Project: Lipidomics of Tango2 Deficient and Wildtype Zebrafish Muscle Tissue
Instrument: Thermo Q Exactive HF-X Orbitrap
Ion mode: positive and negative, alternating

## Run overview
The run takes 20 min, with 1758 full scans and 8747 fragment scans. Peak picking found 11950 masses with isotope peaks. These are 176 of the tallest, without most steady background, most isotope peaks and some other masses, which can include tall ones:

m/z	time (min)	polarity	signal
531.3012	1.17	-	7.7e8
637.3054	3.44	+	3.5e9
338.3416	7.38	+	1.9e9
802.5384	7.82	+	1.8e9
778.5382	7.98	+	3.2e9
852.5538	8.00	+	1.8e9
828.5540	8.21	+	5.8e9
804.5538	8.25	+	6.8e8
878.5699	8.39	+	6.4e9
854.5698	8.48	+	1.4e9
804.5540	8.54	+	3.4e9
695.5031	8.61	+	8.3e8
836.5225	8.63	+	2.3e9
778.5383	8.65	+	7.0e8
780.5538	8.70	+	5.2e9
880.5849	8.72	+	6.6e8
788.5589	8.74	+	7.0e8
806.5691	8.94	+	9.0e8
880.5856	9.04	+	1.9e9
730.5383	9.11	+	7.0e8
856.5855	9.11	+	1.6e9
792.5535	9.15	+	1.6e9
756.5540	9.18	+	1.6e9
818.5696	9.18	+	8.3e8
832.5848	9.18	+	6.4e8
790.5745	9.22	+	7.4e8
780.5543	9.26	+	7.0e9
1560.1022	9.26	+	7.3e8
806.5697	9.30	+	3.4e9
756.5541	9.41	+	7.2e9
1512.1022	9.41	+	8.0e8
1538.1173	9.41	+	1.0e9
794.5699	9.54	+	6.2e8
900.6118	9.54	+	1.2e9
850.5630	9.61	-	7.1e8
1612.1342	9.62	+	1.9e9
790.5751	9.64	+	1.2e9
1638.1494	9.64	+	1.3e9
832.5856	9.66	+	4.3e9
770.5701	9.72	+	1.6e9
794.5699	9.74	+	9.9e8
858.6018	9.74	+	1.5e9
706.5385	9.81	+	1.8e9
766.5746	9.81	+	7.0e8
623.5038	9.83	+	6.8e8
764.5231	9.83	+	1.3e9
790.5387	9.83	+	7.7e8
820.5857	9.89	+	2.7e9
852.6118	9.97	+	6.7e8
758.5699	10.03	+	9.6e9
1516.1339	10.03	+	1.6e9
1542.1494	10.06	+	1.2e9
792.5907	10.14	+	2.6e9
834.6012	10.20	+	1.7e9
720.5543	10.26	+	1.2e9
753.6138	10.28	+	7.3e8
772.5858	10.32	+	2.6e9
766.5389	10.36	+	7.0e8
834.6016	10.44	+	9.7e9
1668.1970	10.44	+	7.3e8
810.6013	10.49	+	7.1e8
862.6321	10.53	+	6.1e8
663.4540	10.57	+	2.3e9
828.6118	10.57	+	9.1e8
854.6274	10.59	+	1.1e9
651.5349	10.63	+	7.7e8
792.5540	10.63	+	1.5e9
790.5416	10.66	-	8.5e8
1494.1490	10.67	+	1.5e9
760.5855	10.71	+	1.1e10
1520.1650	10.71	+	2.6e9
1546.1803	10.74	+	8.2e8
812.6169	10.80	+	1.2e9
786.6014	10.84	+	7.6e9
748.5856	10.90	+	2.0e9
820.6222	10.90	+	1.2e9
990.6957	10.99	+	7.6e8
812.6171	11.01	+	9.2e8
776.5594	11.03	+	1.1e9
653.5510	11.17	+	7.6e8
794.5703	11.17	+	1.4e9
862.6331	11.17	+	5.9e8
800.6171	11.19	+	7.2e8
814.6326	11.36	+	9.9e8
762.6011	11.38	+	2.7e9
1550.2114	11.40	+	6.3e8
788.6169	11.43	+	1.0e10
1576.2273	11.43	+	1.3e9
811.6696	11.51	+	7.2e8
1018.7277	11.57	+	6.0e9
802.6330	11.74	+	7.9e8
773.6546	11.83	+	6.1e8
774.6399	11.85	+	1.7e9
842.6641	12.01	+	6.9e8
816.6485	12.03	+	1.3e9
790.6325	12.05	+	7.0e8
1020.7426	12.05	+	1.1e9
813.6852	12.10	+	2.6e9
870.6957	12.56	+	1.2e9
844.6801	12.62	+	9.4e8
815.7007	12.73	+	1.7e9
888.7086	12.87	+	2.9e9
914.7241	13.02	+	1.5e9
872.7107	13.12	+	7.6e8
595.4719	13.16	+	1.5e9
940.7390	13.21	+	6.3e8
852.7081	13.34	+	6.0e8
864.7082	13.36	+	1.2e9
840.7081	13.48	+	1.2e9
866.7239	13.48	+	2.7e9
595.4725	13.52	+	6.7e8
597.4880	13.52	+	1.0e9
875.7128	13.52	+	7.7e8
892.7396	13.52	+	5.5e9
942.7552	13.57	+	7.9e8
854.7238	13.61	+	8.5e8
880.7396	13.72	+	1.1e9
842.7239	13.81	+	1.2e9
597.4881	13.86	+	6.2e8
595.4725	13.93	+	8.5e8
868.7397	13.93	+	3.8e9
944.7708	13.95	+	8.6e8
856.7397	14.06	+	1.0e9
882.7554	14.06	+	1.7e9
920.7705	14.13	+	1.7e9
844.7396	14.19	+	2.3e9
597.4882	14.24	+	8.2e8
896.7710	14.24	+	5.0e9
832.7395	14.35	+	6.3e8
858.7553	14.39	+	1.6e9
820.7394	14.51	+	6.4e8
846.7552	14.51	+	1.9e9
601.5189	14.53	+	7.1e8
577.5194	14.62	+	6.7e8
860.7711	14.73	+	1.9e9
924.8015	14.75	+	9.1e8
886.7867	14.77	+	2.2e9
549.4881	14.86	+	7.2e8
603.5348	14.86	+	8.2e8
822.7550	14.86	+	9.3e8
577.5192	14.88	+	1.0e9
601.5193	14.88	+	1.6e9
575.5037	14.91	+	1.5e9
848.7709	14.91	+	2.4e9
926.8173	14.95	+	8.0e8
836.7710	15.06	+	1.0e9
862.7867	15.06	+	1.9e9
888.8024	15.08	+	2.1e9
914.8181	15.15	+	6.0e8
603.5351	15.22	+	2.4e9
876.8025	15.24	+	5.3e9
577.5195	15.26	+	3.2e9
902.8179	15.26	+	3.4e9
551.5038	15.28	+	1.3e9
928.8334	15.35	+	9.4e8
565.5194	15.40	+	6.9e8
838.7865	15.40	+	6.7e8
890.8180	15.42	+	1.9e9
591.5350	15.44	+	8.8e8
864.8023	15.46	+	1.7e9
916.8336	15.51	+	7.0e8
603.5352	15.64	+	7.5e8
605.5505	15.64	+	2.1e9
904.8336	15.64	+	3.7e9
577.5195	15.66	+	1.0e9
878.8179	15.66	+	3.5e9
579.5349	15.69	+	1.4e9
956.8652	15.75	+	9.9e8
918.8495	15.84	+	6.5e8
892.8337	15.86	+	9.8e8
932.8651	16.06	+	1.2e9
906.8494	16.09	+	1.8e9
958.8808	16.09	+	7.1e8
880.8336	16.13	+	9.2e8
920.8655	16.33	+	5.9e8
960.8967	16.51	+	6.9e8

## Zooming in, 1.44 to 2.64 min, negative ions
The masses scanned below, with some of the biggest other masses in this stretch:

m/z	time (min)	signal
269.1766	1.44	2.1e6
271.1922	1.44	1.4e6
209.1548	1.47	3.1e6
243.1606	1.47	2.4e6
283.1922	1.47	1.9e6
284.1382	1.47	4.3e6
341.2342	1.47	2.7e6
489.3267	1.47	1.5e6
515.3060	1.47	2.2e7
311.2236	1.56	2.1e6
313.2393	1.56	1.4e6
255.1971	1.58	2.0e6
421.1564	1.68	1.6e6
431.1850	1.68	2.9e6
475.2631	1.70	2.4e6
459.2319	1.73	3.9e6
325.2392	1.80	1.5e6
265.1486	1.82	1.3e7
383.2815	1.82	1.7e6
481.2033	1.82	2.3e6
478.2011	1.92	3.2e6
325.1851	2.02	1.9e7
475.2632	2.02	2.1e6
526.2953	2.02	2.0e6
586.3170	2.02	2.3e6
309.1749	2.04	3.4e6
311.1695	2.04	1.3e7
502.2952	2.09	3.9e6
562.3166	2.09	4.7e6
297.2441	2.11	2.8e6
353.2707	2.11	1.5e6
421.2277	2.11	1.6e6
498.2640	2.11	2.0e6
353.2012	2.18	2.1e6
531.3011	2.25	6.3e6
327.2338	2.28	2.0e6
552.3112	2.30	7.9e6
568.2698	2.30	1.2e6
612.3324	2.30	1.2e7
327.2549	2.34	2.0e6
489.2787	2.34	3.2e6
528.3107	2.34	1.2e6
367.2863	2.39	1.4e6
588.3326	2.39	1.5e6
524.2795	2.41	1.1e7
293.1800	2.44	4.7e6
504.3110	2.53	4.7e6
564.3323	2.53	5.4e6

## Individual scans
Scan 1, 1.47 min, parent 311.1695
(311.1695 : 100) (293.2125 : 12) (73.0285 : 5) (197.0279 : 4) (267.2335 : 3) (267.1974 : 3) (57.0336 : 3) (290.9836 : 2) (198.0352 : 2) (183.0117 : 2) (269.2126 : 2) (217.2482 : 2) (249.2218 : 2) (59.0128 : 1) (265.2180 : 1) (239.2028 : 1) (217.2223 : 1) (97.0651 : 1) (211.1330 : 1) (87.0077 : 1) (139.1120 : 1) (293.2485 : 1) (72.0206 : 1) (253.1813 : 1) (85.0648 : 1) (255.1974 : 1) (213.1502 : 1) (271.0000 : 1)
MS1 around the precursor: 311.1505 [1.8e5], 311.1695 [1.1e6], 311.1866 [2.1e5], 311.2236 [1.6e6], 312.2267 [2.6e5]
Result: Likely formula C17H28O3S ([M-H]-, ion C17H27O3S-). The spectrum may be mixed.

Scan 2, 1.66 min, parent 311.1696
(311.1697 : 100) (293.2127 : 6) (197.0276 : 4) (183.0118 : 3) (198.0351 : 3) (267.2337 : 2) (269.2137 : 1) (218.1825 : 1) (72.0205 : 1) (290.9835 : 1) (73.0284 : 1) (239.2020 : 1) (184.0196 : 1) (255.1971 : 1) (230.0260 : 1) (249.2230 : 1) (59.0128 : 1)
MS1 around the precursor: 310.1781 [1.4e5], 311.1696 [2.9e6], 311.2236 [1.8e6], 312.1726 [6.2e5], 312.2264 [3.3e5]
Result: Likely formula C17H28O3S ([M-H]-, ion C17H27O3S-).

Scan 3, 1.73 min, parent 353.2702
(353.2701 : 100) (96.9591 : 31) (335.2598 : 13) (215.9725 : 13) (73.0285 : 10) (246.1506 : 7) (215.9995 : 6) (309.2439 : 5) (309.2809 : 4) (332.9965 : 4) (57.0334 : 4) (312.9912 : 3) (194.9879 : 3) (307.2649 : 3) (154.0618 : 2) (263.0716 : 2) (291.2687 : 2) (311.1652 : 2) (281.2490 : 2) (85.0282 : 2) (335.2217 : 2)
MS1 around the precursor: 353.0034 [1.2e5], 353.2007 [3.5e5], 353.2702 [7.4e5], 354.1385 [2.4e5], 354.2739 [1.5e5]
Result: Ion formula probably C21H37O4-.

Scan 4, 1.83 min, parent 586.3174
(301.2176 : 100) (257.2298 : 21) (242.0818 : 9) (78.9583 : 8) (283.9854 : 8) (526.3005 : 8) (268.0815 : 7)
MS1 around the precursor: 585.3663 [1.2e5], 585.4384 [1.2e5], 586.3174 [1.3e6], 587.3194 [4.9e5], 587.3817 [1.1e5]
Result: Likely the lipid LPC 20:5 (C28H48NO7P, [M+HCOO]-). Estimated probability 0.87.
Assigned peaks: 242.0818 = C7H17NO6P-; 301.2176 = C20H29O2-

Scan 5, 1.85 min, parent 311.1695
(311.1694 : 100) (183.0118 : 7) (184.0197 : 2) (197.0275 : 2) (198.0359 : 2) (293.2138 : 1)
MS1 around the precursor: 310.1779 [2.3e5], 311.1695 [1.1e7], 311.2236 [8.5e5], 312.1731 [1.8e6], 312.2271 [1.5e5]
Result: The ion is C17H27O3S-. A better scan would help confirm this.

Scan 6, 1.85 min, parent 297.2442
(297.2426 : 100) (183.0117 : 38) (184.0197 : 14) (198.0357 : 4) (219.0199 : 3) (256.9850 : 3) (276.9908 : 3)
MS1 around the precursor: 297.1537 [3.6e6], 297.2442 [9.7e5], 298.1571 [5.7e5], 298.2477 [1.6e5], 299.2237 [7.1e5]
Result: Likely formula C18H34O3 ([M-H]-, ion C18H33O3-). The spectrum may be mixed.

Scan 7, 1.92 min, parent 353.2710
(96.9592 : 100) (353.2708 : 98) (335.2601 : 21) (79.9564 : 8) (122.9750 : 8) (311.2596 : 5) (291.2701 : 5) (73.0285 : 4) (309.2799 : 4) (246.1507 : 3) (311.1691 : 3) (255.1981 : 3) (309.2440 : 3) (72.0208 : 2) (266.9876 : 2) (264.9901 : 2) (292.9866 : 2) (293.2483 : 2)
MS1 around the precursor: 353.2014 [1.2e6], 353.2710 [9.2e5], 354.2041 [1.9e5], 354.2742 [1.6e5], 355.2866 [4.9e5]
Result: Ion formula probably C21H37O4-. A better scan would help confirm this. The spectrum may be mixed.

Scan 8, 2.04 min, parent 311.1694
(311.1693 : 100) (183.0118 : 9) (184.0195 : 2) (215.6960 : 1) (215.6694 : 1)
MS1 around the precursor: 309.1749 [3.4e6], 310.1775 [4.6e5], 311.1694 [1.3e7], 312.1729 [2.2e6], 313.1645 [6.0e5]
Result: The ion is C17H27O3S-. A better scan would help confirm this.

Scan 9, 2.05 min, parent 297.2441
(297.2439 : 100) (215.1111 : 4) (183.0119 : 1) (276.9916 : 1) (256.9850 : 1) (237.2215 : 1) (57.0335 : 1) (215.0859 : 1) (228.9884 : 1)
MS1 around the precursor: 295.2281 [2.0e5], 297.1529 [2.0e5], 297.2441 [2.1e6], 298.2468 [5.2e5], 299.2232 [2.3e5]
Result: Ion formula probably C18H33O3-.

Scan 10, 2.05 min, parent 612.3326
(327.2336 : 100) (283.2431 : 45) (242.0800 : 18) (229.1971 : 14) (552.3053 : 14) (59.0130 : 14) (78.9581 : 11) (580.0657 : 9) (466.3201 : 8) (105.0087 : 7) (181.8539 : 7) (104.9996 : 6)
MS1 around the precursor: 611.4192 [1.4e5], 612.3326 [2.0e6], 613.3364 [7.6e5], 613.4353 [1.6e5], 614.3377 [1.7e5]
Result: Tentatively the lipid LPC 22:6 (C30H50NO7P, [M+HCOO]-). Estimated probability 0.64.
Assigned peaks: 229.1971 = C17H25-; 242.0800 = C7H17NO6P-; 327.2336 = C22H31O2-; 466.3201 = C26H44NO6-

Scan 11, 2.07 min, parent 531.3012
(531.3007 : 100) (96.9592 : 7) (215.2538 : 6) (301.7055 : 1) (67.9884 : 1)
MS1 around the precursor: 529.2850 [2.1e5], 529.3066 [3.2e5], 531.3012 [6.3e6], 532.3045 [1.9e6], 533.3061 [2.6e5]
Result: Ion formula probably C27H47O8S-.

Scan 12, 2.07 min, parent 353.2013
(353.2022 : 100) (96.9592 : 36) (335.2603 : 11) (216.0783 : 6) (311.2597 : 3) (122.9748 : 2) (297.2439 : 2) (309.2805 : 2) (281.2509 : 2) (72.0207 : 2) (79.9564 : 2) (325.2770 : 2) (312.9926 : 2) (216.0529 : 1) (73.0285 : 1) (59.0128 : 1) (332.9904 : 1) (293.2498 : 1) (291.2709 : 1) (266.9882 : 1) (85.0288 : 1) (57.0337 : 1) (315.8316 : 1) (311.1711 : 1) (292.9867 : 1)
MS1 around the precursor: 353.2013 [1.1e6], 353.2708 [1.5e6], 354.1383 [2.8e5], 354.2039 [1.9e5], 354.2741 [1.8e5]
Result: Ion formula probably C16H33O6S-. This ion alone may not settle the call. The spectrum may be mixed.

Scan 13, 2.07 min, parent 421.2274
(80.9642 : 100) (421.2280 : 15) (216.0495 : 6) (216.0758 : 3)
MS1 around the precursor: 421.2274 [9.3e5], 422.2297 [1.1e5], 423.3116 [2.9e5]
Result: Ion formula probably C20H37O7S-.

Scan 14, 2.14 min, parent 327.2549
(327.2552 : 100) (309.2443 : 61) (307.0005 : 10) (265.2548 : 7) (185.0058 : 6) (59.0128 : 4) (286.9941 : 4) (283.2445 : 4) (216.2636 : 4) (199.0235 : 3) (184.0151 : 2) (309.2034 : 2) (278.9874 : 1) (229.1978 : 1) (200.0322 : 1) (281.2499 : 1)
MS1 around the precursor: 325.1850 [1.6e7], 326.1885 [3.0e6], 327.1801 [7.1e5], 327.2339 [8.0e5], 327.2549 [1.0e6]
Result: Precursor loses H2O to 309.2443. Candidate ion formulas, none certain: C19H35O4-, score 0.97. Under C19H35O4-: assigned product ions: 309.2443 C19H33O3-, 265.2548 C18H33O-. The spectrum may be mixed.

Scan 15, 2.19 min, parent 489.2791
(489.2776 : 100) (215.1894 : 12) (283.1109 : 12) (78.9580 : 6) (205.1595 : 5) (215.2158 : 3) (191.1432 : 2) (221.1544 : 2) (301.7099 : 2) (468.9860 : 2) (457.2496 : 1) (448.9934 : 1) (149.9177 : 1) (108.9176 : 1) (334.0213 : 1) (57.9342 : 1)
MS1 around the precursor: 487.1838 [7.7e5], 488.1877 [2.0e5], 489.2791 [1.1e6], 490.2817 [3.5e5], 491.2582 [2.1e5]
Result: The ion is C28H42O5P-. A better scan would help confirm this.

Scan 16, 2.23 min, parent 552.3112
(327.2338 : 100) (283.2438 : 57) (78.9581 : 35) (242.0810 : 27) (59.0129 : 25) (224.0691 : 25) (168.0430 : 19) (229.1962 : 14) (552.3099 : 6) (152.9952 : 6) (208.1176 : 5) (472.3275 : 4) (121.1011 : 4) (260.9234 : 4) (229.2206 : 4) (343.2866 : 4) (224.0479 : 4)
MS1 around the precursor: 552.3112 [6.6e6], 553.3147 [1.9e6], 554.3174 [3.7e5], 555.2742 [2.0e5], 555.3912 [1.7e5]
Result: The ion is C29H47NO7P-. Estimated probability 0.97. Class: Glycerophospholipids.
Assigned peaks: 168.0430 = C4H11NO4P-; 242.0810 = C7H17NO6P-; 283.2438 = C21H31-; 327.2338 = C22H31O2-; 552.3099 = precursor

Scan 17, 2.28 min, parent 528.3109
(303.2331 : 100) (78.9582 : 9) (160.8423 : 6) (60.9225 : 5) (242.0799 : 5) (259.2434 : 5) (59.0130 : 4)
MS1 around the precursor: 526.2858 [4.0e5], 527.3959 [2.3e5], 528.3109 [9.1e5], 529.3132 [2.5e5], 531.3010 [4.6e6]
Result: Likely formula C27H48NO7P ([M-H]-, ion C27H47NO7P-).

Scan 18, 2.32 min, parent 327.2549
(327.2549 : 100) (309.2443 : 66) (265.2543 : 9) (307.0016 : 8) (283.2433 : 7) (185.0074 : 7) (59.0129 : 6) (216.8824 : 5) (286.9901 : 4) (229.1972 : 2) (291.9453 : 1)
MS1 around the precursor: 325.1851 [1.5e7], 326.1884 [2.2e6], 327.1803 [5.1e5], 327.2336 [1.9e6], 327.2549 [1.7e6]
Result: Precursor loses H2O to 309.2443. Candidate ion formulas, none certain: C19H35O4-, score 0.96. The first would be C19H36O4 as [M-H]-. Under C19H35O4-: fragment formulas: 309.2443 C19H33O3-, 265.2543 C18H33O-. The spectrum may be mixed.

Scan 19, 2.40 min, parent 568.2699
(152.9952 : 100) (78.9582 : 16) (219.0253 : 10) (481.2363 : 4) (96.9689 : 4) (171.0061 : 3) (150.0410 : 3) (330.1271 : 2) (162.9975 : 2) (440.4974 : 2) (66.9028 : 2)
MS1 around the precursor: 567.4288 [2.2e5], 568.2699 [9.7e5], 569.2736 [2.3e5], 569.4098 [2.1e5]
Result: Candidate ion formulas, none certain: C27H42N3O8S-, score 0.30.

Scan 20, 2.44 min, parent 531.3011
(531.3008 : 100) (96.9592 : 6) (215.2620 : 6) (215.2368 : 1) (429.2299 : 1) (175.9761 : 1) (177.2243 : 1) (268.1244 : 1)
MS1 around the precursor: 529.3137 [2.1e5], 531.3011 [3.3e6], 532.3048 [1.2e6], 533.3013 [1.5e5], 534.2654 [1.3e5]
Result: Ion formula probably C27H47O8S-.

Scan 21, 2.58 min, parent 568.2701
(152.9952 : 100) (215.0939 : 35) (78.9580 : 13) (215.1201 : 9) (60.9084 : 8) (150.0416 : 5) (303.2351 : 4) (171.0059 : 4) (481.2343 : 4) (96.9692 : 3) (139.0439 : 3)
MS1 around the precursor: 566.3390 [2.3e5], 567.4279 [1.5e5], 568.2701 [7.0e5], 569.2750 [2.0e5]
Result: Candidate ion formulas, none certain: C27H42N3O8S-, score 0.15.

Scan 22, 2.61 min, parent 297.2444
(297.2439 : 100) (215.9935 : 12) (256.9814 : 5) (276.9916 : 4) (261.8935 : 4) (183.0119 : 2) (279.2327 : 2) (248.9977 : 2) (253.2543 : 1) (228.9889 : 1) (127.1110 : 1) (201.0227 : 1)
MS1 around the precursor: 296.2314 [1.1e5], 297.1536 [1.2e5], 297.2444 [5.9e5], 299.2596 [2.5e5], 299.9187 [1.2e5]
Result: Ion formula probably C18H33O3-.

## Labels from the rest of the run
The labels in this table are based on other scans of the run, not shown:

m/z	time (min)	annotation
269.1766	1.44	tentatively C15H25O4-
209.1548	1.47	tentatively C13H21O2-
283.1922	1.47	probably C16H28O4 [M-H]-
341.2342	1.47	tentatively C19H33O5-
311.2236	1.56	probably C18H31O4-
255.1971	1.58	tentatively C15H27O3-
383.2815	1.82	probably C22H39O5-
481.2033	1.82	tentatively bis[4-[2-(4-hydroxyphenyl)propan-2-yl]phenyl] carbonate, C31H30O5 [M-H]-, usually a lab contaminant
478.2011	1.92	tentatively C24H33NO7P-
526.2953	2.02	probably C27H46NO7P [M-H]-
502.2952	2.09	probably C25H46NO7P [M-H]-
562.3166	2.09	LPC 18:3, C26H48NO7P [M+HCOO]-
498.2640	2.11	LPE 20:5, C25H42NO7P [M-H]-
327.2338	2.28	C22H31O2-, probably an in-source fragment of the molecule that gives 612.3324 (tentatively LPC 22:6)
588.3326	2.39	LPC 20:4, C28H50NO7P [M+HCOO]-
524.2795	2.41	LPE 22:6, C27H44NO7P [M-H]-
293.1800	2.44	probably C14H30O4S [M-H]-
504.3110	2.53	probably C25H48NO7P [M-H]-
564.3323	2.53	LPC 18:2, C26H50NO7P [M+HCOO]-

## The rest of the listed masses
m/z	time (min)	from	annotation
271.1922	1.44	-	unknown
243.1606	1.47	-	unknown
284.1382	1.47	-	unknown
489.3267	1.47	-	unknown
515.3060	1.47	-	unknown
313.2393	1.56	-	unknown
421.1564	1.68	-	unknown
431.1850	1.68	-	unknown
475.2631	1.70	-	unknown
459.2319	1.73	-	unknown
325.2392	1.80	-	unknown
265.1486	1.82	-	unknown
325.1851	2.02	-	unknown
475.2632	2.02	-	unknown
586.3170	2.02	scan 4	likely LPC 20:5, C28H48NO7P [M+HCOO]-
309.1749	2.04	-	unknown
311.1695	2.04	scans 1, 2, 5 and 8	probably C17H28O3S [M-H]- (the spectrum may be mixed)
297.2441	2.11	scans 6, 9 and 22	probably C18H34O3 [M-H]- (the spectrum may be mixed)
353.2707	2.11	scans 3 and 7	tentatively C21H37O4-
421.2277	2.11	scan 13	tentatively C20H37O7S-
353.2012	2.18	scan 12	tentatively C16H33O6S- (the spectrum may be mixed)
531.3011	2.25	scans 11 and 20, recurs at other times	tentatively C27H47O8S- (perhaps background, or a peak's tail)
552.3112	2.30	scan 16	C29H47NO7P-
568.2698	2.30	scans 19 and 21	unknown
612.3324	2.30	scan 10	tentatively LPC 22:6, C30H50NO7P [M+HCOO]-
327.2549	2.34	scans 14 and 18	unknown
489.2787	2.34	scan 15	probably C28H42O5P-
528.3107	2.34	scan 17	probably C27H48NO7P [M-H]-
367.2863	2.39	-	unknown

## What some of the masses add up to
- At 2.30 min, 2 masses probably come from one molecule, tentatively LPC 22:6 (C30H50NO7P): 612.3324 [M+HCOO]- and 327.2338 fragment.